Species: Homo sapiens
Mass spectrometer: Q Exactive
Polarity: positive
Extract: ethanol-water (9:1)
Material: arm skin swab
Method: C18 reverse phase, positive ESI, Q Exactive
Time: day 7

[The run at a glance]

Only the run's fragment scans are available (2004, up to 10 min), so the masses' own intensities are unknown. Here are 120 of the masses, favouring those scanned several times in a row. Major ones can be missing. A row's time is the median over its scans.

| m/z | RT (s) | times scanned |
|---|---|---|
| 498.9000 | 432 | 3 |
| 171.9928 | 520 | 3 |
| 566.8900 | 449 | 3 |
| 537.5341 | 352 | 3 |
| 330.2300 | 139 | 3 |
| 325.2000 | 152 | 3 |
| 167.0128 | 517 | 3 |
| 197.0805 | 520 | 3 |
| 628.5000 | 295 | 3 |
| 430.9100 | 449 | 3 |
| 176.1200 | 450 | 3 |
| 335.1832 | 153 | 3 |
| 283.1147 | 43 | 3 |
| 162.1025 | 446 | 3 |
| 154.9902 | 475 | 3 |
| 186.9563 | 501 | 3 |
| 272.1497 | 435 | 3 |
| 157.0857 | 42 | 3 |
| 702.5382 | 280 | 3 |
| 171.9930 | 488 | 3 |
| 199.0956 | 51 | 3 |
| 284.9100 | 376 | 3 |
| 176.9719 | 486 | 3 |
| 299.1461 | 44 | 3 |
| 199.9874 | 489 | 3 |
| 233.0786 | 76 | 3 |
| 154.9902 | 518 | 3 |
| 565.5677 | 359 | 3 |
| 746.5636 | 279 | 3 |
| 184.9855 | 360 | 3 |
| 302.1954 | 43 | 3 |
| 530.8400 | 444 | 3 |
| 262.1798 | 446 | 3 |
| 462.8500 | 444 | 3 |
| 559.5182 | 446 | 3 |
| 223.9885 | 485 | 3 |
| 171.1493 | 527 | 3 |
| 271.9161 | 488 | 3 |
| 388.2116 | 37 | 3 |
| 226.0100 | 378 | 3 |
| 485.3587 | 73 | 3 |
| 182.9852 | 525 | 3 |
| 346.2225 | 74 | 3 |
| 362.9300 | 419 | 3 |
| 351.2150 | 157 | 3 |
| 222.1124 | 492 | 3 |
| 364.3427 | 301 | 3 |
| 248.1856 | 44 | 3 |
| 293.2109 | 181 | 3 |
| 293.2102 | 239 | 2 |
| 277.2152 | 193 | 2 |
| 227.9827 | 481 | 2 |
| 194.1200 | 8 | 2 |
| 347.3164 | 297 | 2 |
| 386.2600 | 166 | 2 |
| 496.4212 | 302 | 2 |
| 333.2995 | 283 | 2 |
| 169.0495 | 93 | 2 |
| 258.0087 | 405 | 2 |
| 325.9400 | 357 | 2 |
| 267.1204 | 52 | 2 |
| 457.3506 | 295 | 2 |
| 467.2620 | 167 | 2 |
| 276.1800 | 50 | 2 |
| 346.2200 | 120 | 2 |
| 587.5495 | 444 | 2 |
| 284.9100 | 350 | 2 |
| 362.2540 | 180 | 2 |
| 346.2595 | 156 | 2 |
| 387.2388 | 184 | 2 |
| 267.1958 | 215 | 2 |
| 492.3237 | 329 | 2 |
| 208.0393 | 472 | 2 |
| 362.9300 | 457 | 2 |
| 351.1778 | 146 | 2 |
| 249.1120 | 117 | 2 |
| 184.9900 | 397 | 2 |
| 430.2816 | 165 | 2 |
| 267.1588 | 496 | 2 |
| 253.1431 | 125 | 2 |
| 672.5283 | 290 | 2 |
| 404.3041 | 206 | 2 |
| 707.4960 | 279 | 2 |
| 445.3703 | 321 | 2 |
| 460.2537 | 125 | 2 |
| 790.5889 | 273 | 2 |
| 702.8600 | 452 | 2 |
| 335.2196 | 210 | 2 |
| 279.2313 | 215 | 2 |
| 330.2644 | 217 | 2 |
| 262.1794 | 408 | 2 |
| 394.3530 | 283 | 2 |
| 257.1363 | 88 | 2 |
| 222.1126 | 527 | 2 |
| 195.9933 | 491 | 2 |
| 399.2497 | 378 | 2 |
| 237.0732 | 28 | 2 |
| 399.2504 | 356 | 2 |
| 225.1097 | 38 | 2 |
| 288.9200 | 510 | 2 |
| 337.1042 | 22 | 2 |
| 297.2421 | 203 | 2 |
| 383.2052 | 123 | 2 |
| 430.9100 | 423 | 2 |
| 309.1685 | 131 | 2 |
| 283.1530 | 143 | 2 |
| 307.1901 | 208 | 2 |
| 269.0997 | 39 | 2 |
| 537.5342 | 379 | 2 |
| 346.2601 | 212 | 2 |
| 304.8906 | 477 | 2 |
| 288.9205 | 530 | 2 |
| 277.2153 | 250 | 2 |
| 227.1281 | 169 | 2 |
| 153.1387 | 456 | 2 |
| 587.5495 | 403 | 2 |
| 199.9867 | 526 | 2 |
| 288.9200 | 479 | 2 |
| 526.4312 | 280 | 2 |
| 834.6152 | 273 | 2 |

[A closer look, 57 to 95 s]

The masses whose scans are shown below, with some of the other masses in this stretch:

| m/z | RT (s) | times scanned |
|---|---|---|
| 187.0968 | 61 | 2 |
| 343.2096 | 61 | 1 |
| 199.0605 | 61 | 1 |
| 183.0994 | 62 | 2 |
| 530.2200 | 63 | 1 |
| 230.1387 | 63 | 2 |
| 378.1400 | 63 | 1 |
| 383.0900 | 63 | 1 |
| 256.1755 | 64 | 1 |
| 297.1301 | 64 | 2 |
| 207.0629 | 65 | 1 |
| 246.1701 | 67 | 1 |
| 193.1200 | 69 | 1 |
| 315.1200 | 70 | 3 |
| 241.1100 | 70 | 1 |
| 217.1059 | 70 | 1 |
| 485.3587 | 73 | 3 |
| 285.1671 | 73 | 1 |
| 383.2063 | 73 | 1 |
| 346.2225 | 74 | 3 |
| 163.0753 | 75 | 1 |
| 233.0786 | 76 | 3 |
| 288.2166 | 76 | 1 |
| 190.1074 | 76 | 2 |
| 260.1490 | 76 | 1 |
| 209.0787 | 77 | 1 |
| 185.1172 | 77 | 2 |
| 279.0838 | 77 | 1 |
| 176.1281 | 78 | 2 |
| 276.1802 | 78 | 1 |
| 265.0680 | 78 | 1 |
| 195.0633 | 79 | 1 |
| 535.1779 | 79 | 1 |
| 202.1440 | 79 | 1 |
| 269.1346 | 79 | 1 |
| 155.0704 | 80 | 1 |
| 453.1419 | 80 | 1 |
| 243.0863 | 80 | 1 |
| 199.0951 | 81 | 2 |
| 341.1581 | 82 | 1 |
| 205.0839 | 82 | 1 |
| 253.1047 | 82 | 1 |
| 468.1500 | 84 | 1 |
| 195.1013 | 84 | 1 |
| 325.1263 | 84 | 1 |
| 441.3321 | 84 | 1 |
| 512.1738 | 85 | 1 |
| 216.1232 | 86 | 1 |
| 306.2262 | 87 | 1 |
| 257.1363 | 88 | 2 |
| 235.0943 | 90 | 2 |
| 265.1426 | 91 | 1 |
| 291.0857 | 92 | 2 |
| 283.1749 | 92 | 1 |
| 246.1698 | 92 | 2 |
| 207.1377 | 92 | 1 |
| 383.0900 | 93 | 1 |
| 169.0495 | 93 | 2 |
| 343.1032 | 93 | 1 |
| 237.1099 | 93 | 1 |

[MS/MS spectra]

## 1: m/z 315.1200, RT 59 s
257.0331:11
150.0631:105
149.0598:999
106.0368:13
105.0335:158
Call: Tentatively Diethylene glycol dibenzoate, O=C(OCCOCCOC(=O)c1ccccc1)c1ccccc1 (C18H18O5, [M+H]+). This scan alone may not settle the call.
Fragment ions: 149.0598: C9H9O2+ (C9H10O3 lost) | 105.0335: C7H5O+
Ranked candidates for C18H18O5 [M+H]+: Diethylene glycol dibenzoate, O=C(OCCOCCOC(=O)c1ccccc1)c1ccccc1: 0.65 | not listed: 0.35

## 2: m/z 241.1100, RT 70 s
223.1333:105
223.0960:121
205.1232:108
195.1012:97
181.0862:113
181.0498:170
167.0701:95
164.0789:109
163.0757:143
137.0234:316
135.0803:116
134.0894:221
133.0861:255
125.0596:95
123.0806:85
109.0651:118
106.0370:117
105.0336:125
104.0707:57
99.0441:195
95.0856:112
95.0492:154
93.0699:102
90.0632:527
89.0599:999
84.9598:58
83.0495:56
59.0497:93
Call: Fragments with one fitting formula: 95.0856 C7H11+, 93.0699 C7H9+, 89.0599 C4H9O2+, 59.0497 C3H7O+. Commonly read as 89.0599 (polyethylene glycol unit), though other structures fit. No confident formula. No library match.

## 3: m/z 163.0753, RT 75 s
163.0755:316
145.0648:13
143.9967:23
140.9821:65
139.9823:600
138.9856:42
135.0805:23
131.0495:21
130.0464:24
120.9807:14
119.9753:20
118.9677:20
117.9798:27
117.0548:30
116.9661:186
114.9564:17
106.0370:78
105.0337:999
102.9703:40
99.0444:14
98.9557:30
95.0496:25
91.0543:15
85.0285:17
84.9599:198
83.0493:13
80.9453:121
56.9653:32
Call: Composition C10H11O2+; not identified further. May be an in-source fragment.

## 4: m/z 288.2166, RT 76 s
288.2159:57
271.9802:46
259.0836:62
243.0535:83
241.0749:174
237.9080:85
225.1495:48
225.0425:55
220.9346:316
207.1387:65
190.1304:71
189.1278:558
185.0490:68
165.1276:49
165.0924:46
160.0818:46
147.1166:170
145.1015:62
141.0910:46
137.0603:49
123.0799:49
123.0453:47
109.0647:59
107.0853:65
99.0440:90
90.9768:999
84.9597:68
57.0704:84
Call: Best ion formula, uncertain: C15H30NO4+. This scan alone may not settle the call. Some main peaks are unassigned, so the spectrum may be mixed.

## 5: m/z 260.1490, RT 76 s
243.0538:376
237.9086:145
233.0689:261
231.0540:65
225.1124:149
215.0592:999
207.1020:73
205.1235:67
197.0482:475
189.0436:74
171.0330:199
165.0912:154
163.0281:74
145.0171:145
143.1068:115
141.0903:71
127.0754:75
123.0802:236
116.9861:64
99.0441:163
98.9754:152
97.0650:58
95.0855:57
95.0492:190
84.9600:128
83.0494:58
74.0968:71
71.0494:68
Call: Best ion formula, uncertain: C12H22NO5+. This scan alone may not settle the call. Some main peaks are unassigned, so the spectrum may be mixed.

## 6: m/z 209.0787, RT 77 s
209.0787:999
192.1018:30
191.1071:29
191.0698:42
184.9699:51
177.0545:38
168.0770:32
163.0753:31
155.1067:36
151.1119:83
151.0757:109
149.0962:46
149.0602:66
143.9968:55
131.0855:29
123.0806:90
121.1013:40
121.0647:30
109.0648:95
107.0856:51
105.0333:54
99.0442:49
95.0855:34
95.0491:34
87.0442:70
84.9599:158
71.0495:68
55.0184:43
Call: Ion C9H14NaO4+, likely [M+Na]+ of C9H14O4; structure open. Another ion of the same compound would help confirm this.
Fragment ions: 209.0787: C9H14NaO4+ (precursor) | 151.0757: C9H11O2+ | 149.0602: C9H9O2+ | 123.0806: C8H11O+ (CH3NaO3 lost) | 121.0647: C8H9O+ | 109.0648: C7H9O+ (C2H5NaO3 lost) | 107.0856: C8H11+ (CH3NaO4 lost) | 105.0333: C7H5O+ | 99.0442: C5H7O2+ (C4H7NaO2 lost) | 95.0855: C7H11+ (C2H3NaO4 lost) | 95.0491: C6H7O+ (C3H7NaO3 lost) | 87.0442: C4H7O2+ (C5H7NaO2 lost) | 71.0495: C4H7O+ (C5H7NaO3 lost) | 55.0184: C3H3O+ (C6H11NaO3 lost)

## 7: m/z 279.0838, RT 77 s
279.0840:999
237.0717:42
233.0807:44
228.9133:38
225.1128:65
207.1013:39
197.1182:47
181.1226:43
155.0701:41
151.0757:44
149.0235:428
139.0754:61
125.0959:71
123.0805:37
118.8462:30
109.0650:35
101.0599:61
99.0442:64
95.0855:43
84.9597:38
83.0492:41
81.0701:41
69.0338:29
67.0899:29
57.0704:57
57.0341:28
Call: Best ion formula, uncertain: C12H16NaO6+.
Fragment ions: 279.0840: C12H16NaO6+ (precursor) | 155.0701: C8H11O3+ (C4H5NaO3 lost) | 151.0757: C9H11O2+ (C3H5NaO4 lost) | 149.0235: C8H5O3+ | 139.0754: C8H11O2+ (C4H5NaO4 lost) | 125.0959: C8H13O+ (C4H3NaO5 lost) | 123.0805: C8H11O+ (C4H5NaO5 lost) | 109.0650: C7H9O+ (C5H7NaO5 lost) | 101.0599: C5H9O2+ (C7H7NaO4 lost) | 99.0442: C5H7O2+ (C7H9NaO4 lost) | 95.0855: C7H11+ (C5H5NaO6 lost) | 83.0492: C5H7O+ (C7H9NaO5 lost) | 81.0701: C6H9+ (C6H7NaO6 lost) | 69.0338: C4H5O+ | 57.0704: C4H9+ | 57.0341: C3H5O+

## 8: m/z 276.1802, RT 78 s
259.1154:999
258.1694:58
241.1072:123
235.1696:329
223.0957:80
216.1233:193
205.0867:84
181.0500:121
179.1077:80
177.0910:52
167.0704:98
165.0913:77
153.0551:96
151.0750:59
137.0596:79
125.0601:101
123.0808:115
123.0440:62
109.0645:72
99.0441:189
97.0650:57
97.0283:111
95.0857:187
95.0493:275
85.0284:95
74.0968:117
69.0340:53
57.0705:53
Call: Best ion formula, uncertain: C13H26NO5+. Another ion of the same compound would help confirm this. Some main peaks are unassigned, so the spectrum may be mixed.

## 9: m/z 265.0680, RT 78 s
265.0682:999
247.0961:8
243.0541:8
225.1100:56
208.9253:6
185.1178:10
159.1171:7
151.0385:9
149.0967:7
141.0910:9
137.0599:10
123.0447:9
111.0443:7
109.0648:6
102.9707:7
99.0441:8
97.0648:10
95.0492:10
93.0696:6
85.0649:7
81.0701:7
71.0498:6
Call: Ion C11H14NaO6+, likely [M+Na]+ of C11H14O6; structure open. Class: Organooxygen compounds. Another ion of the same compound would help confirm this.
Fragment ions: 265.0682: C11H14NaO6+ (precursor) | 151.0385: C8H7O3+ (C3H7NaO3 lost) | 141.0910: C8H13O2+ (C3HNaO4 lost) | 137.0599: C8H9O2+ (C3H5NaO4 lost) | 123.0447: C7H7O2+ (C4H7NaO4 lost) | 111.0443: C6H7O2+ (C5H7NaO4 lost) | 109.0648: C7H9O+ (C4H5NaO5 lost) | 99.0441: C5H7O2+ (C6H7NaO4 lost) | 97.0648: C6H9O+ (C5H5NaO5 lost) | 95.0492: C6H7O+ (C5H7NaO5 lost) | 93.0696: C7H9+ (C4H5NaO6 lost) | 85.0649: C5H9O+ (C6H5NaO5 lost) | 81.0701: C6H9+ (C5H5NaO6 lost) | 71.0498: C4H7O+ (C7H7NaO5 lost)

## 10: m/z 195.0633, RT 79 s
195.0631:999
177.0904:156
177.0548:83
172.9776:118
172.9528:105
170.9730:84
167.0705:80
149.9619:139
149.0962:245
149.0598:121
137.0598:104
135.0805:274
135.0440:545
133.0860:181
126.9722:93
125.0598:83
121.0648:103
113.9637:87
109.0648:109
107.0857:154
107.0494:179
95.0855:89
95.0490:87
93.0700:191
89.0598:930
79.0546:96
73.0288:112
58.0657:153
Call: Best ion formula, uncertain: C8H12NaO4+. This scan alone may not settle the call.
Fragment ions: 195.0631: C8H12NaO4+ (precursor) | 137.0598: C8H9O2+ | 135.0440: C8H7O2+ | 125.0598: C7H9O2+ (CH3NaO2 lost) | 121.0648: C8H9O+ | 109.0648: C7H9O+ (CH3NaO3 lost) | 107.0494: C7H7O+ | 95.0490: C6H7O+ (C2H5NaO3 lost) | 93.0700: C7H9+ (CH3NaO4 lost) | 89.0598: C4H9O2+ (C4H3NaO2 lost) | 79.0546: C6H7+ (C2H5NaO4 lost) | 73.0288: C3H5O2+ (C5H7NaO2 lost)

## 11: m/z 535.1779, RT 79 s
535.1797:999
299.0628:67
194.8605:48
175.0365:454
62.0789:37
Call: Ion C24H32NaO12+, likely [M+Na]+ of C24H32O12; structure open. This scan alone may not settle the call.
Fragment ions: 535.1797: C24H32NaO12+ (precursor) | 299.0628: C9H15O11+ | 175.0365: C8H8NaO3+

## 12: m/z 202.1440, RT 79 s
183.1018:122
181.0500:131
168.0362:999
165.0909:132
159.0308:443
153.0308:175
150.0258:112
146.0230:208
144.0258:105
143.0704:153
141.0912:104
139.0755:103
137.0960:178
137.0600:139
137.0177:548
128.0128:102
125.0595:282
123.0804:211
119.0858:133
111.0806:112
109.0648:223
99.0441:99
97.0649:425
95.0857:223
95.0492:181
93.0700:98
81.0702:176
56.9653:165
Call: Ion C10H20NO3+, likely [M+NH4]+ of C10H16O3; structure open. Some main peaks are unassigned, so the spectrum may be mixed.

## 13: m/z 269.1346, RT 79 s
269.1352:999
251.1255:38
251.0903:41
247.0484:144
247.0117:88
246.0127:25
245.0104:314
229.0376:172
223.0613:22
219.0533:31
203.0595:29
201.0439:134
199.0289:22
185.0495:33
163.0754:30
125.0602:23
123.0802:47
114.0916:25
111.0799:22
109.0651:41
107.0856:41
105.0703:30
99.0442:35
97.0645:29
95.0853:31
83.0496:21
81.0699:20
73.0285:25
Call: Losses from the precursor: H2O to 251.1255. Fragments with one fitting formula: 107.0856 C8H11+, 105.0703 C8H9+, 95.0853 C7H11+, 83.0496 C5H7O+, 81.0699 C6H9+, 73.0285 C3H5O2+. No confident formula. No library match.

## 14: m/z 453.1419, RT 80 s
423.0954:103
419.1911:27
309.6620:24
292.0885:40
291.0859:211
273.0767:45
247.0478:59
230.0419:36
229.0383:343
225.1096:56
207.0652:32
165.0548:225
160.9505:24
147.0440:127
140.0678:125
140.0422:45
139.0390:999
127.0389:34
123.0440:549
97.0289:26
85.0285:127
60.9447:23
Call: Best ion formula, uncertain: C21H25O11+. This scan alone may not settle the call.
Fragment ions: 291.0859: C15H15O6+ (C6H10O5 lost) | 273.0767: C15H13O5+ (C6H12O6 lost) | 165.0548: C9H9O3+ | 147.0440: C9H7O2+ | 139.0390: C7H7O3+ | 123.0440: C7H7O2+ | 85.0285: C4H5O2+
Ranked candidates for C21H24O11 [M+H]+: Catechin 7-O-glucopyranoside, OCC1OC(Oc2cc(O)c3c(c2)OC(c2ccc(O)c(O)c2)C(O)C3)C(O)C(O)C1O: 0.27 | Catechin-5-O-glucoside, OCC1OC(Oc2cc(O)cc3c2CC(O)C(c2ccc(O)c(O)c2)O3)C(O)C(O)C1O: 0.09 | Catechin 4'-O-glucopyranoside, OCC1OC(Oc2ccc(C3Oc4cc(O)cc(O)c4CC3O)cc2O)C(O)C(O)C1O: 0.04 | Catechin 3'-glucoside, OCC1OC(Oc2cc(C3Oc4cc(O)cc(O)c4CC3O)ccc2O)C(O)C(O)C1O: 0.03 | not listed: 0.57

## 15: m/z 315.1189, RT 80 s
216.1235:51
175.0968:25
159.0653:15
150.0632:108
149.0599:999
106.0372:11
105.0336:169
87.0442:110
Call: Formula candidates: C13H19N2O7+, score 0.55. Top candidate: [M+H]+ of C13H18N2O7. Assuming C13H19N2O7+: fragments: 216.1235 C10H18NO4+, 149.0599 C9H9O2+, 105.0336 C7H5O+, 87.0442 C4H7O2+. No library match.

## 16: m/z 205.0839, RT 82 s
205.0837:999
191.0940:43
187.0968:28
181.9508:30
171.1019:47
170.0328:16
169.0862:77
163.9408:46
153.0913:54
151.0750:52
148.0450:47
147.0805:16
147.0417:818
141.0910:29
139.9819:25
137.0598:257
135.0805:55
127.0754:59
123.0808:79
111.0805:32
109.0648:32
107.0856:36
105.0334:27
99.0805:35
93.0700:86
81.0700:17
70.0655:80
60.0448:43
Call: Best ion formula, uncertain: C10H14NaO3+.
Fragment ions: 205.0837: C10H14NaO3+ (precursor) | 169.0862: C9H13O3+ (CHNa lost) | 153.0913: C9H13O2+ (CHNaO lost) | 151.0750: C9H11O2+ (CH3NaO lost) | 147.0417: C7H8NaO2+ (C3H6O lost) | 137.0598: C8H9O2+ (C2H5NaO lost) | 135.0805: C9H11O+ (CH3NaO2 lost) | 127.0754: C7H11O2+ (C3H3NaO lost) | 123.0808: C8H11O+ (C2H3NaO2 lost) | 107.0856: C8H11+ (C2H3NaO3 lost) | 99.0805: C6H11O+ (C4H3NaO2 lost) | 93.0700: C7H9+ (C3H5NaO3 lost)
Ranked candidates for C10H14O3 [M+Na]+: 2,2,6-trimethyl-7,7a-dihydro-3aH-1,3-benzodioxol-4-one, CC1=CC(=O)C2OC(C)(C)OC2C1: 0.05 | 2,2-dimethyl-4,4a,8,8a-tetrahydro-1,3-benzodioxin-5-one, CC1(C)OCC2C(=O)C=CCC2O1: 0.04 | 2,2,3a-trimethyl-4,7a-dihydro-1,3-benzodioxol-5-one, CC1(C)OC2C=CC(=O)CC2(C)O1: 0.03 | not listed: 0.88

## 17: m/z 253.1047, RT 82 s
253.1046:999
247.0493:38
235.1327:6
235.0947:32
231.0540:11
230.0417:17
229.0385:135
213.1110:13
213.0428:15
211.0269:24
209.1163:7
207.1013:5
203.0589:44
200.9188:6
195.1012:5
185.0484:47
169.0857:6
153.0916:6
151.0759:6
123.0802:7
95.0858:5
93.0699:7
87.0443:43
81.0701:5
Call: Ion C11H18NaO5+, likely [M+Na]+ of C11H18O5; structure open.

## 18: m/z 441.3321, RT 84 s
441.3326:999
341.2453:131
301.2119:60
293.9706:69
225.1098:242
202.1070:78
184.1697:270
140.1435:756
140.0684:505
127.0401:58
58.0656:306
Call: Ion C24H45N2O5+, likely [M+H]+ of C24H44N2O5; structure open.
Fragment ions: 441.3326: C24H45N2O5+ (precursor) | 301.2119: C15H29N2O4+ (C9H16O lost) | 202.1070: C9H16NO4+ | 184.1697: C11H22NO+ | 140.1435: C9H18N+ | 127.0401: C6H7O3+ | 58.0656: C3H8N+

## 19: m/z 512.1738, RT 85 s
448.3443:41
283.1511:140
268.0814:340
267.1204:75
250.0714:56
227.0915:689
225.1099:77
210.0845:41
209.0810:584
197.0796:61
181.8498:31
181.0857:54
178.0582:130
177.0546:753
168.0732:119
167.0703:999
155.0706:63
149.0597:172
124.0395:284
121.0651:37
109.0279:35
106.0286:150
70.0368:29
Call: Ion C23H30NO12+, likely [M+H]+ of C23H29NO12; structure open. This scan alone may not settle the call.
Fragment ions: 268.0814: C12H14NO6+ | 250.0714: C12H12NO5+ | 227.0915: C11H15O5+ | 209.0810: C11H13O4+ | 197.0796: C10H13O4+ | 181.0857: C10H13O3+ | 177.0546: C10H9O3+ | 167.0703: C9H11O3+ | 155.0706: C8H11O3+ | 149.0597: C9H9O2+ | 124.0395: C6H6NO2+ | 106.0286: C6H4NO+

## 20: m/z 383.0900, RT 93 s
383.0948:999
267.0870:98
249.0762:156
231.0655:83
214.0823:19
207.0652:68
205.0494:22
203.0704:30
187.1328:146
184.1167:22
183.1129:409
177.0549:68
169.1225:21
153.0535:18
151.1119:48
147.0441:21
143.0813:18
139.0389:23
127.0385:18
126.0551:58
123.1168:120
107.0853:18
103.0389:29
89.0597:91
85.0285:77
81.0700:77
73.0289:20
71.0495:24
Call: Fragments with one fitting formula: 123.1168 C9H15+, 103.0389 C4H7O3+, 89.0597 C4H9O2+, 85.0285 C4H5O2+, 81.0700 C6H9+. Commonly read as 89.0597 (polyethylene glycol unit), though other structures fit. Formula candidates: C16H19N2O7S+, score 0.26. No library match.

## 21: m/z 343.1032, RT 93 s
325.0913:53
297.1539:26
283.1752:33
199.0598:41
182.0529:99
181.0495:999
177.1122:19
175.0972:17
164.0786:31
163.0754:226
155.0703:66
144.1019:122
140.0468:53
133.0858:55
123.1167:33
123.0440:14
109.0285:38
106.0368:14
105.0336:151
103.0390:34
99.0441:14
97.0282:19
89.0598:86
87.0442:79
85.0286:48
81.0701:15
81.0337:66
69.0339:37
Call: [M+H-H2O]+ of C15H20O10; a weak lead is COc1cc(C(=O)OCC2OC(O)C(O)C(O)C2O)cc(OC)c1O or something close to it. Class: Tannins.
Fragment ions: 325.0913: C15H17O8+ (H2O lost) | 199.0598: C9H11O5+ (C6H8O4 lost) | 181.0495: C9H9O4+ (C6H10O5 lost) | 163.0754: C10H11O2+ (C5H8O7 lost) | 155.0703: C8H11O3+ (C7H8O6 lost) | 133.0858: C6H13O3+ | 105.0336: C7H5O+ | 89.0598: C4H9O2+ | 87.0442: C4H7O2+ | 85.0286: C4H5O2+ | 81.0337: C5H5O+

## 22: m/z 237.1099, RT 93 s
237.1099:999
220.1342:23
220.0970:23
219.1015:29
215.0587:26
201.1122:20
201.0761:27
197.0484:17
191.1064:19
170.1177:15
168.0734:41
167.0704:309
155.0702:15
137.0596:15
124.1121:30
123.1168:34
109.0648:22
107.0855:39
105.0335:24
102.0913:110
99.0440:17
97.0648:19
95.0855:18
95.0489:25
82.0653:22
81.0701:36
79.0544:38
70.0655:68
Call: Fragments with one fitting formula: 123.1168 C9H15+, 107.0855 C8H11+, 95.0855 C7H11+, 82.0653 C5H8N+, 81.0701 C6H9+, 79.0544 C6H7+, 70.0655 C4H8N+. Commonly read as 70.0655 (proline immonium), though other structures fit. No confident formula. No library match.

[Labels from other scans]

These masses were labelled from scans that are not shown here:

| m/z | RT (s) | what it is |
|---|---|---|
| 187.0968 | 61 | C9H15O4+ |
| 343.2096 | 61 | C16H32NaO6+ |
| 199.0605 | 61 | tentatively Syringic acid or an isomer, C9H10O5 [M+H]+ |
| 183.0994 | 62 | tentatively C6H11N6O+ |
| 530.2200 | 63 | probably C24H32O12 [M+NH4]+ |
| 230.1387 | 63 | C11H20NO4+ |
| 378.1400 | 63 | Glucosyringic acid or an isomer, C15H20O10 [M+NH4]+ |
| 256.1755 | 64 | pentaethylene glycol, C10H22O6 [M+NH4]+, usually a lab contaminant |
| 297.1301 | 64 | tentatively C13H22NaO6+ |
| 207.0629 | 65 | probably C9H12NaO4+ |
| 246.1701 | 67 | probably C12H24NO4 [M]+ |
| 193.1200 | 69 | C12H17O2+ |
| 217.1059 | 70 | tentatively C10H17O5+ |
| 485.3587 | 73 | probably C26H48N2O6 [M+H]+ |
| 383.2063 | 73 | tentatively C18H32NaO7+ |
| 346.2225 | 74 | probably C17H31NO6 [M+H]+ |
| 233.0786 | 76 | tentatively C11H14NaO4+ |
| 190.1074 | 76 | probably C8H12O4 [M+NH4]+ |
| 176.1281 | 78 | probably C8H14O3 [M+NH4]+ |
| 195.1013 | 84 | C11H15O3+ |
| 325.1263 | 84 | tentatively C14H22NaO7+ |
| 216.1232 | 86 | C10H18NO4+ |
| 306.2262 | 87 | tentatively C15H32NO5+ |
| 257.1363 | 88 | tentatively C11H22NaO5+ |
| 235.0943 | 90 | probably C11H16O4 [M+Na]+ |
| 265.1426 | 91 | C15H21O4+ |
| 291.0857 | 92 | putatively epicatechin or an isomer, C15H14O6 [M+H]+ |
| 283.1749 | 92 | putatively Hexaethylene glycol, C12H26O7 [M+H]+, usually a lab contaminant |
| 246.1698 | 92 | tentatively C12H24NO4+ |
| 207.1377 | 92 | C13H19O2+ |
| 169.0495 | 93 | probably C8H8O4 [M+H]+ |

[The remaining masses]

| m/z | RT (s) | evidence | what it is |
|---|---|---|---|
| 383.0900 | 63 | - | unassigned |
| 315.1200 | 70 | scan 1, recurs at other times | tentatively Diethylene glycol dibenzoate, C18H18O5 [M+H]+, usually a lab contaminant (perhaps background, or a peak's tail) |
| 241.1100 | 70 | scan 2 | unassigned |
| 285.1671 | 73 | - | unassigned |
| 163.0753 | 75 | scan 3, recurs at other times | probably C10H11O2+ (perhaps background, or a peak's tail) |
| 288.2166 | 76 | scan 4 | tentatively C15H30NO4+ (the spectrum may be mixed) |
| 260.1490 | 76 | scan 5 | tentatively C12H22NO5+ (the spectrum may be mixed) |
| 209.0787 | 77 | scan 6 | probably C9H14O4 [M+Na]+ |
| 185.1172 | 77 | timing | probably [M+H]+ of the molecule that gives 202.1440 (C10H16O3) |
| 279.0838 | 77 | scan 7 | tentatively C12H16NaO6+ |
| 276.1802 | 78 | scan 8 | tentatively C13H26NO5+ (the spectrum may be mixed) |
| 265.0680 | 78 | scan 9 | probably C11H14O6 [M+Na]+ |
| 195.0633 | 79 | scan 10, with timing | probably [M+Na]+ of the molecule that gives 190.1074 (C8H12O4) |
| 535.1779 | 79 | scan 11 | probably C24H32O12 [M+Na]+ |
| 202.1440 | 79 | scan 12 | probably C10H16O3 [M+NH4]+ (the spectrum may be mixed) |
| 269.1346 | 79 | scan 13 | unassigned |
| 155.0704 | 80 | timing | probably [M+H-H2O]+ of the molecule that gives 190.1074 (C8H12O4) |
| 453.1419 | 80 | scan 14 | tentatively C21H25O11+ |
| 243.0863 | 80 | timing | probably [M+H]+ of the molecule that gives 265.0680 (C11H14O6) |
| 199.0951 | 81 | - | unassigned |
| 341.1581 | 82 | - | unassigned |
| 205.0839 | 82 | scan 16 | tentatively C10H14NaO3+ |
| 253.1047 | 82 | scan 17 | probably C11H18O5 [M+Na]+ |
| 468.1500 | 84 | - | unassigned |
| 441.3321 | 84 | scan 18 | probably C24H44N2O5 [M+H]+ |
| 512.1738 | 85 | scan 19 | probably C23H29NO12 [M+H]+ |
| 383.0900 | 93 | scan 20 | unassigned |
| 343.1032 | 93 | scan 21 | tentatively COc1cc(C(=O)OCC2OC(O)C(O)C(O)C2O)cc(OC)c1O or an isomer, C15H20O10 [M+H-H2O]+ |
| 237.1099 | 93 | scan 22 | unassigned |

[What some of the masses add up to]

- At 76 s, 3 masses probably come from one molecule, C8H12O4: 190.1074 [M+NH4]+, 195.0633 [M+Na]+ and 155.0704 [M+H-H2O]+.
- At 78 s, 2 masses probably come from one molecule, C11H14O6: 265.0680 [M+Na]+ and 243.0863 [M+H]+.
- At 79 s, 2 masses probably come from one molecule, C10H16O3: 202.1440 [M+NH4]+ and 185.1172 [M+H]+.